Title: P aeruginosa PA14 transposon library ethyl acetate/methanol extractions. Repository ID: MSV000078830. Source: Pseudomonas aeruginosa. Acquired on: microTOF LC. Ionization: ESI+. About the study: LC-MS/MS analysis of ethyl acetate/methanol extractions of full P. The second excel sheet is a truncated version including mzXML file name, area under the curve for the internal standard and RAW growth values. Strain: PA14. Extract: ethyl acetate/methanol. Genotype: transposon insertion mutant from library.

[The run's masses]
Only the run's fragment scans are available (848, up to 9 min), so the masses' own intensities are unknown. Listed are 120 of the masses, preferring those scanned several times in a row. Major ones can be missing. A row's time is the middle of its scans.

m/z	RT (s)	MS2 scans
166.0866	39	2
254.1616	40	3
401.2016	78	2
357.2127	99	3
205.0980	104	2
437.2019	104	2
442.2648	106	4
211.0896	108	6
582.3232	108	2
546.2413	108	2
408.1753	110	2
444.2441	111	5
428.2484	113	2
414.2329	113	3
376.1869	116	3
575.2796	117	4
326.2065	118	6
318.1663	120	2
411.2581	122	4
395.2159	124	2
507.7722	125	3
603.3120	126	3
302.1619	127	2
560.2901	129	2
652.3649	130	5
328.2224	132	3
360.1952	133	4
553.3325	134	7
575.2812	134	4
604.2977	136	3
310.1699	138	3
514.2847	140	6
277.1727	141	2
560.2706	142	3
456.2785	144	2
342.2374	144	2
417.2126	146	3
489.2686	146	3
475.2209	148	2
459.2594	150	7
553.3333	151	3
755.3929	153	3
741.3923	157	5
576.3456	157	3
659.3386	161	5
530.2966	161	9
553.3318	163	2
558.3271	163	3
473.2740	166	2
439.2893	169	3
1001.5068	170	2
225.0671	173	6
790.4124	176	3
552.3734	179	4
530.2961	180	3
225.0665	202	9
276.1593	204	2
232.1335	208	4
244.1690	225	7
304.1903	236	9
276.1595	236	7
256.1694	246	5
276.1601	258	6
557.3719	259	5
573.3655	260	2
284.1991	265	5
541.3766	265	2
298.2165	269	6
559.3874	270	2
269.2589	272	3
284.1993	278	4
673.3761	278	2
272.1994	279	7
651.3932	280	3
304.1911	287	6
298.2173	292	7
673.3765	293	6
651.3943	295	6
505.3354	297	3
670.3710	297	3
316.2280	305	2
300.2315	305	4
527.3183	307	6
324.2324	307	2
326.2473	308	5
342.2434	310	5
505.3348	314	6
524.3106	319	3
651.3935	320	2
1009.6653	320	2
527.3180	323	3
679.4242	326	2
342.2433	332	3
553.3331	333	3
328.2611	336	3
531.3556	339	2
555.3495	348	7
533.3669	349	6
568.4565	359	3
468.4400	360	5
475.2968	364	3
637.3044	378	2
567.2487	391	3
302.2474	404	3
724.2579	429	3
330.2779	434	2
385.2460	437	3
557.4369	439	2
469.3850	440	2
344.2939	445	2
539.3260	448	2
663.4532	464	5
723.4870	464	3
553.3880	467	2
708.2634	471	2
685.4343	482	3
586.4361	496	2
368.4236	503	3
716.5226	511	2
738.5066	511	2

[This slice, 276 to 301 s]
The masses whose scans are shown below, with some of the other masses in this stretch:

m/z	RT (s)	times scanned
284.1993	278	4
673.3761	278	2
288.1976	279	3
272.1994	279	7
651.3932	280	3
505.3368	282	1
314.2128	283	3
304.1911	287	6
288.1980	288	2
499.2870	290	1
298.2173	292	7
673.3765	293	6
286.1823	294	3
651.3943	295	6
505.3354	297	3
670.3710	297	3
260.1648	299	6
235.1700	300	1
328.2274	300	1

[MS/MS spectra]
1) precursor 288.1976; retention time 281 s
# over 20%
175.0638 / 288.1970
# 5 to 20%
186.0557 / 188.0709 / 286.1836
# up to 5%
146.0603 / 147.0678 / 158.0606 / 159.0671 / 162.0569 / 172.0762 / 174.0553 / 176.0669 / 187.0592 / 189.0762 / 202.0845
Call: Reads as calcium adduct ion (CaC17H30N+).

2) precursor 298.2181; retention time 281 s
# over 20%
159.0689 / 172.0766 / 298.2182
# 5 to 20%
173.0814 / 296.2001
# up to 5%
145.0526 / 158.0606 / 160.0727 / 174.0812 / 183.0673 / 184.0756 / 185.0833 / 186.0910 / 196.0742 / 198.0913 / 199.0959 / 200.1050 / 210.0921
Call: Tentatively CCCCCCCCC=CCc1cc(=O)c2ccccc2[nH]1 or a related isomer (C20H27NO, [M+H]+).
Peak formulas, by exact mass: 298.2182 C20H28NO+ precursor | 198.0913 C13H12NO+ | 186.0910 C12H12NO+ | 184.0756 C12H10NO+ | 172.0766 C11H10NO+ | 158.0606 C10H8NO+

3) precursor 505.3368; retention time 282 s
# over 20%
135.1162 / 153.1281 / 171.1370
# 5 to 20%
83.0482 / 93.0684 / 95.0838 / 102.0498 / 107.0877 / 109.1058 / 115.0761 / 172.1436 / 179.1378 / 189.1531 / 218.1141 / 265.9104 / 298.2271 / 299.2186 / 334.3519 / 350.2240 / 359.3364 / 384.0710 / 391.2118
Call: Likely Rha-C10-C10, CCCCCCCC(CC(=O)O)OC(=O)CC(CCCCCCC)OC1OC(C)C(O)C(O)C1O or a close isomer (C26H48O9, [M+H]+).
Peak formulas, by exact mass: 299.2186 C17H31O4+ | 171.1370 C10H19O2+ | 153.1281 C10H17O+ | 135.1162 C10H15+ | 115.0761 C6H11O2+ | 95.0838 C7H11+ | 93.0684 C7H9+ | 83.0482 C5H7O+

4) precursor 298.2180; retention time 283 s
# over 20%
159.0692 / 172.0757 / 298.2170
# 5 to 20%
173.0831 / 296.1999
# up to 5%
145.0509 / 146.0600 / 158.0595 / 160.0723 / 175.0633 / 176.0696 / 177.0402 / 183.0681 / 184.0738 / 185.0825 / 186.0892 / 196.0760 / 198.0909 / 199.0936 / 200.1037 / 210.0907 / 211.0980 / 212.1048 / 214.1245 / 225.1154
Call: Tentatively CCCCCCCCC=CCc1cc(=O)c2ccccc2[nH]1 or a related isomer (C20H27NO, [M+H]+).
Peak formulas, by exact mass: 298.2170 C20H28NO+ precursor | 198.0909 C13H12NO+ | 186.0892 C12H12NO+ | 172.0757 C11H10NO+ | 158.0595 C10H8NO+ | 146.0600 C9H8NO+

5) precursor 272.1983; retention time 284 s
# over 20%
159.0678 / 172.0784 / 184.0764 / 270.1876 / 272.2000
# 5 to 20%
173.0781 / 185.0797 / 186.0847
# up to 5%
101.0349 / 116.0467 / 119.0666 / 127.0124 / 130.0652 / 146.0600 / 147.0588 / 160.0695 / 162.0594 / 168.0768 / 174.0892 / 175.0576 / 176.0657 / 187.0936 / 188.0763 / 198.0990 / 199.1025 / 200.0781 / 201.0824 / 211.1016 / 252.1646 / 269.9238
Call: Reads as magnesium adduct ion (MgC13H27N3Na+). A better scan would help confirm this.

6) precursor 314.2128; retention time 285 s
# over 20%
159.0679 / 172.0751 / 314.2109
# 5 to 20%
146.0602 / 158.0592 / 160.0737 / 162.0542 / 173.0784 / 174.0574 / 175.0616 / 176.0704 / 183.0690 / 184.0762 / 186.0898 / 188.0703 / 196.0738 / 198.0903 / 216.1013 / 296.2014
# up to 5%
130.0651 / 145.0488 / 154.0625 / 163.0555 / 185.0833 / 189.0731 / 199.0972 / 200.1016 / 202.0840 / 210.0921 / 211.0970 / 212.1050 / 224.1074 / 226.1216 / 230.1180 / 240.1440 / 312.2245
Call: C20H28NO2+; most likely C20H27NO2 as [M+H]+. No structure assigned.
Peak formulas, by exact mass: 314.2109 C20H28NO2+ precursor | 296.2014 C20H26NO+ | 230.1180 C14H16NO2+ | 226.1216 C15H16NO+ | 216.1013 C13H14NO2+ | 212.1050 C14H14NO+ | 202.0840 C12H12NO2+ | 198.0903 C13H12NO+ | 188.0703 C11H10NO2+ | 186.0898 C12H12NO+ | 184.0762 C12H10NO+ | 176.0704 C10H10NO2+ | 172.0751 C11H10NO+ | 162.0542 C9H8NO2+ | 158.0592 C10H8NO+ | 146.0602 C9H8NO+ | 130.0651 C9H8N+

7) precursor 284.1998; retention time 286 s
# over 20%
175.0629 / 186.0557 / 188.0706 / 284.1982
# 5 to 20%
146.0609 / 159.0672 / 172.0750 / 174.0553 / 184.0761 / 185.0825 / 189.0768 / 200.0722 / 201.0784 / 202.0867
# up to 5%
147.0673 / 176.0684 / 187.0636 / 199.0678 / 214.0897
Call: Reads as calcium adduct ion (CaC13H30N3O+).

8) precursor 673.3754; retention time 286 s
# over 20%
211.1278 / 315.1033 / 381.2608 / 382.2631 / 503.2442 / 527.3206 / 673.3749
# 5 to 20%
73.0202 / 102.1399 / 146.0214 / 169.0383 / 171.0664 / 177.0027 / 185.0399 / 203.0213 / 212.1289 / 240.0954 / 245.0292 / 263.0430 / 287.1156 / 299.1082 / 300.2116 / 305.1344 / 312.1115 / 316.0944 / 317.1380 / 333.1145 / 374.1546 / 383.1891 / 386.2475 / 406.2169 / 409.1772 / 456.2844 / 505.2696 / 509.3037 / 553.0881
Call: Tentatively Rha-Rha-C10-C10, CCCCCCCC(CC(=O)O)OC(=O)CC(CCCCCCC)OC1OC(C)C(O)C(O)C1OC1OC(C)C(O)C(O)C1O or a related isomer (C32H58O13, [M+Na]+). Class: Fatty Acyls. A better scan would help confirm this.
Peak formulas, by exact mass: 673.3749 C32H58NaO13+ precursor | 509.3037 C26H46NaO8+ | 505.2696 C24H41O11+ | 383.1891 C16H31O10+ | 287.1156 C13H19O7+ | 177.0027 C5H5O7+ | 171.0664 C8H11O4+

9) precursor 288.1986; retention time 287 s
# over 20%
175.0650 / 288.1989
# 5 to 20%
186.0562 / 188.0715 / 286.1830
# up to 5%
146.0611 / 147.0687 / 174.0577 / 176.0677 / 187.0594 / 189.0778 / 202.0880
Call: Composition C18H26NO2+; not identified further.

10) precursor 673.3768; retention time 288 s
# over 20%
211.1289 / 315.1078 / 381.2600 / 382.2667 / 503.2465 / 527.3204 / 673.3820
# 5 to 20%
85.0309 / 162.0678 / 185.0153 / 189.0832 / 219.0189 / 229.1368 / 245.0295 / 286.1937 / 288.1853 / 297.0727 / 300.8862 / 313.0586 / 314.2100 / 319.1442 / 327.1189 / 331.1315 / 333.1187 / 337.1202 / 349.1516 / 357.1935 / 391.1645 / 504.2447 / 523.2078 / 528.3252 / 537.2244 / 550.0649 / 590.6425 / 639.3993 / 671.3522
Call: Tentatively Rha-Rha-C10-C10, CCCCCCCC(CC(=O)O)OC(=O)CC(CCCCCCC)OC1OC(C)C(O)C(O)C1OC1OC(C)C(O)C(O)C1O or a related isomer (C32H58O13, [M+Na]+).
Peak formulas, by exact mass: 673.3820 C32H58NaO13+ precursor | 357.1935 C18H29O7+ | 349.1516 C15H25O9+ | 211.1289 C10H20NaO3+

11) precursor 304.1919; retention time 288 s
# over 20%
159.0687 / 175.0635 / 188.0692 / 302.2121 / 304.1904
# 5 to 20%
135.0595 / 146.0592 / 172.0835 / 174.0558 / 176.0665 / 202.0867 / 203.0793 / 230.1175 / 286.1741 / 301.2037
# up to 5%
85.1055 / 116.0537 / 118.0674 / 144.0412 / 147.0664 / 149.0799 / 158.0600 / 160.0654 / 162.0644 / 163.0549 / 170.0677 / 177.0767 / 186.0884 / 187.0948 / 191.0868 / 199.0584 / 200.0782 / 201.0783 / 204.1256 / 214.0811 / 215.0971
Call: Composition C18H26NO3+; not identified further. Class: Quinolines and derivatives.
Peak formulas, by exact mass: 304.1904 C18H26NO3+ precursor | 230.1175 C14H16NO2+ | 202.0867 C12H12NO2+ | 191.0868 C15H11+ | 188.0692 C11H10NO2+ | 174.0558 C10H8NO2+ | 146.0592 C9H8NO+

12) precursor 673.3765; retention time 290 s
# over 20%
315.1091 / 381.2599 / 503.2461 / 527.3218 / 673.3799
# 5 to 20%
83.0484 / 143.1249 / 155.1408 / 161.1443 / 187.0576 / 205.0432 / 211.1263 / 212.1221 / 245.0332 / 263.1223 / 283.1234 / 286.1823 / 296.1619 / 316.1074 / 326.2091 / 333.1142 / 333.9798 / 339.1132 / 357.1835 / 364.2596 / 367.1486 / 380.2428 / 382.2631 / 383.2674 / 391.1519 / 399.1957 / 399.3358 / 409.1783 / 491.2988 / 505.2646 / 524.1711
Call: Tentatively Rha-Rha-C10-C10, CCCCCCCC(CC(=O)O)OC(=O)CC(CCCCCCC)OC1OC(C)C(O)C(O)C1OC1OC(C)C(O)C(O)C1O or a related isomer (C32H58O13, [M+Na]+).
Peak formulas, by exact mass: 673.3799 C32H58NaO13+ precursor | 491.2988 C26H44NaO7+ | 409.1783 C19H30NaO8+ | 399.1957 C18H32NaO8+ | 315.1091 C14H19O8+ | 263.1223 C13H20NaO4+ | 187.0576 C6H12NaO5+

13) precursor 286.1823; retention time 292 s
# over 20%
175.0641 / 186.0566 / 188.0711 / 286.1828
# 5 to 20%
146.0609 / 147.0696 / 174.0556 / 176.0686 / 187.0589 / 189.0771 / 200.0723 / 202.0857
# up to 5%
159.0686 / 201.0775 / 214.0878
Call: Reads as calcium adduct ion (CaC15H29NNa+).

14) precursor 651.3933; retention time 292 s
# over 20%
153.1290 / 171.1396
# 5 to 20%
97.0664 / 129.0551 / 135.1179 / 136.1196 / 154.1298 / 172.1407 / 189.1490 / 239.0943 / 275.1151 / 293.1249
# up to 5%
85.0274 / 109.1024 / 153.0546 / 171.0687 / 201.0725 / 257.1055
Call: Elutes with scan 8, and together they fit one molecule, C32H58O13, as [M+Na]+ there and [M+H]+ here. Tentatively Rha-Rha-C10-C10, CCCCCCCC(CC(=O)O)OC(=O)CC(CCCCCCC)OC1OC(C)C(O)C(O)C1OC1OC(C)C(O)C(O)C1O or a related isomer (C32H58O13, [M+H]+).
Peak formulas, by exact mass: 293.1249 C12H21O8+ | 275.1151 C12H19O7+ | 189.1490 C10H21O3+ | 171.1396 C10H19O2+ | 153.1290 C10H17O+ | 153.0546 C8H9O3+ | 135.1179 C10H15+ | 129.0551 C6H9O3+ | 97.0664 C6H9O+ | 85.0274 C4H5O2+

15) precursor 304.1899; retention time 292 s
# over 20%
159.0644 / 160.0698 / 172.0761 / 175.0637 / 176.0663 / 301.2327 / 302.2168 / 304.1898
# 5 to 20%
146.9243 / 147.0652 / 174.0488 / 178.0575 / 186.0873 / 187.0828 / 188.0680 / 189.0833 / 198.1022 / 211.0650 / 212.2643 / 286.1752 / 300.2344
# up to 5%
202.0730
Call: Composition C18H26NO3+; not identified further. Much of the strong signal is not assigned to this ion.

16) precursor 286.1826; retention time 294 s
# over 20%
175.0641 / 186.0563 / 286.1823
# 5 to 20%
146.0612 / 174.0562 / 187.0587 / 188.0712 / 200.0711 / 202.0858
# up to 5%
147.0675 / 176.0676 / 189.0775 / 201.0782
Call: Reads as calcium adduct ion (CaC15H29NNa+).

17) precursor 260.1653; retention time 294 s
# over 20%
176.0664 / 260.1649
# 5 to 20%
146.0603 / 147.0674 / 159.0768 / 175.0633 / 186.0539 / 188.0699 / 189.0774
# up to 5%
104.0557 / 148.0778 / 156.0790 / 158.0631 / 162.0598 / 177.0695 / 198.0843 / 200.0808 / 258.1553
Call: Tentative composition C16H22NO2+. A better scan would help confirm this.

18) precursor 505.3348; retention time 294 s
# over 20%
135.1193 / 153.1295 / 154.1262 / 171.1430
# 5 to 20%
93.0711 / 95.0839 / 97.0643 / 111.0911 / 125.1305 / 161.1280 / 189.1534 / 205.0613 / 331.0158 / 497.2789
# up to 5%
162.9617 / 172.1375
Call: Tentative composition C26H49O9+. A better scan would help confirm this. Much of the strong signal is not assigned to this ion.

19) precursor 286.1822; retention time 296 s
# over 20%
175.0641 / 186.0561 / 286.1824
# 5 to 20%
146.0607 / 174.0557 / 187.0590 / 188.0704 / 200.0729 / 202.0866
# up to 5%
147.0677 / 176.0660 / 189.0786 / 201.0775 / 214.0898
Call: Reads as calcium adduct ion (CaC17H28N+).

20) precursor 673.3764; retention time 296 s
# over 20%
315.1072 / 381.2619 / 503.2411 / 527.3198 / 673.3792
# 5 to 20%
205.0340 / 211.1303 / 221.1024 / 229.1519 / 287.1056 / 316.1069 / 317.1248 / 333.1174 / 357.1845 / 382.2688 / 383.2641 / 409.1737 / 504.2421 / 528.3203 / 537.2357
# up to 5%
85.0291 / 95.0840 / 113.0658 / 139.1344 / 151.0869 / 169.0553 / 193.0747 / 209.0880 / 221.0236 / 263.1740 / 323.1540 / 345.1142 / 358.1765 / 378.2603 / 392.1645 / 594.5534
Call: Tentatively Rha-Rha-C10-C10, CCCCCCCC(CC(=O)O)OC(=O)CC(CCCCCCC)OC1OC(C)C(O)C(O)C1OC1OC(C)C(O)C(O)C1O or a related isomer (C32H58O13, [M+Na]+).
Peak formulas, by exact mass: 673.3792 C32H58NaO13+ precursor | 527.3198 C26H48NaO9+ | 503.2411 C22H40NaO11+ | 409.1737 C17H29O11+ | 317.1248 C14H21O8+ | 221.1024 C9H17O6+

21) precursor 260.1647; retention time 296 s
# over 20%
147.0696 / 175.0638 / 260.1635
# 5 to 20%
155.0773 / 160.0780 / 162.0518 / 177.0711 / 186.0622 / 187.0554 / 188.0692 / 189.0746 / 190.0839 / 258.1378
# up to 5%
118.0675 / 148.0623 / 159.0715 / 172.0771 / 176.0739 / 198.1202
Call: Tentatively 2-heptyl-3-hydroxy-4(1H)-Quinolone, CCCCCCCc1nc2ccccc2c(O)c1O (C16H21NO2, [M+H]+). Class: Quinolines and derivatives.
Ranked candidates for C16H21NO2 [M+H]+: 2-heptyl-3-hydroxy-4(1H)-Quinolone, CCCCCCCc1nc2ccccc2c(O)c1O: 0.60 | 2-heptan-2-yl-3-hydroxy-1H-quinolin-4-one, CCCCCC(C)c1[nH]c2ccccc2c(=O)c1O: 0.05 | not listed: 0.35
Peak formulas, by exact mass: 260.1635 C16H22NO2+ precursor | 188.0692 C11H10NO2+ | 172.0771 C11H10NO+

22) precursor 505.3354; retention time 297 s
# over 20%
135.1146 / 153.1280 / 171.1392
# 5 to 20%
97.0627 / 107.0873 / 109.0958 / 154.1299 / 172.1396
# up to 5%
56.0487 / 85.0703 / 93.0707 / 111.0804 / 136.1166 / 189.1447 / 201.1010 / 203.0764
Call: Tentatively Rha-C10-C10, CCCCCCCC(CC(=O)O)OC(=O)CC(CCCCCCC)OC1OC(C)C(O)C(O)C1O or a related isomer (C26H48O9, [M+H]+). A better scan would help confirm this.
Peak formulas, by exact mass: 171.1392 C10H19O2+ | 153.1280 C10H17O+ | 111.0804 C7H11O+ | 107.0873 C8H11+ | 93.0707 C7H9+

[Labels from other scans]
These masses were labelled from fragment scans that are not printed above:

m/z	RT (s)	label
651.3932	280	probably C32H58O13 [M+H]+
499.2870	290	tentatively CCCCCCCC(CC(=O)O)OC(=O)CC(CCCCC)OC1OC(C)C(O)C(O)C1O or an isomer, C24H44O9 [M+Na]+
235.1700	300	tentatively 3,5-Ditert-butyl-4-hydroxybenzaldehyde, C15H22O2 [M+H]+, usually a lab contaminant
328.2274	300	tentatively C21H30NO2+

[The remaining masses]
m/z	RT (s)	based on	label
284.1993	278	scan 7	probably a calcium adduct ion
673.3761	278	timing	probably [M+Na]+ of the molecule that gives 651.3932 (C32H58O13)
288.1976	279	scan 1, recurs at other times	probably a calcium adduct ion (perhaps background, or a peak's tail)
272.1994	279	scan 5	probably a magnesium adduct ion
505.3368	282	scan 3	likely Rha-C10-C10 or an isomer, C26H48O9 [M+H]+
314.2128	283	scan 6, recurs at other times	probably C20H27NO2 [M+H]+ (perhaps background, or a peak's tail)
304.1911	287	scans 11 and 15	C18H26NO3+
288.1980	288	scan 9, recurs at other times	probably C18H26NO2+ (perhaps background, or a peak's tail)
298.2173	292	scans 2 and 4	tentatively CCCCCCCCC=CCc1cc(=O)c2ccccc2[nH]1 or an isomer, C20H27NO [M+H]+
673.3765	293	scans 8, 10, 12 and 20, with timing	probably [M+Na]+ of the molecule that gives 651.3943 (tentatively Rha-Rha-C10-C10 or an isomer)
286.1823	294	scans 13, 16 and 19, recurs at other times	probably a calcium adduct ion (perhaps background, or a peak's tail)
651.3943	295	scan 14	tentatively Rha-Rha-C10-C10 or an isomer, C32H58O13 [M+H]+
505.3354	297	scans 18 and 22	tentatively Rha-C10-C10 or an isomer, C26H48O9 [M+H]+
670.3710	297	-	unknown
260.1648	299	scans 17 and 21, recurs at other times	tentatively 2-heptyl-3-hydroxy-4(1H)-Quinolone, C16H21NO2 [M+H]+ (perhaps background, or a peak's tail)

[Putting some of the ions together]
- At 280 s, 2 masses probably come from one molecule, C32H58O13: 651.3932 [M+H]+ and 673.3761 [M+Na]+.
- At 295 s, 2 masses probably come from one molecule, tentatively Rha-Rha-C10-C10 or an isomer (C32H58O13): 651.3943 [M+H]+ and 673.3765 [M+Na]+.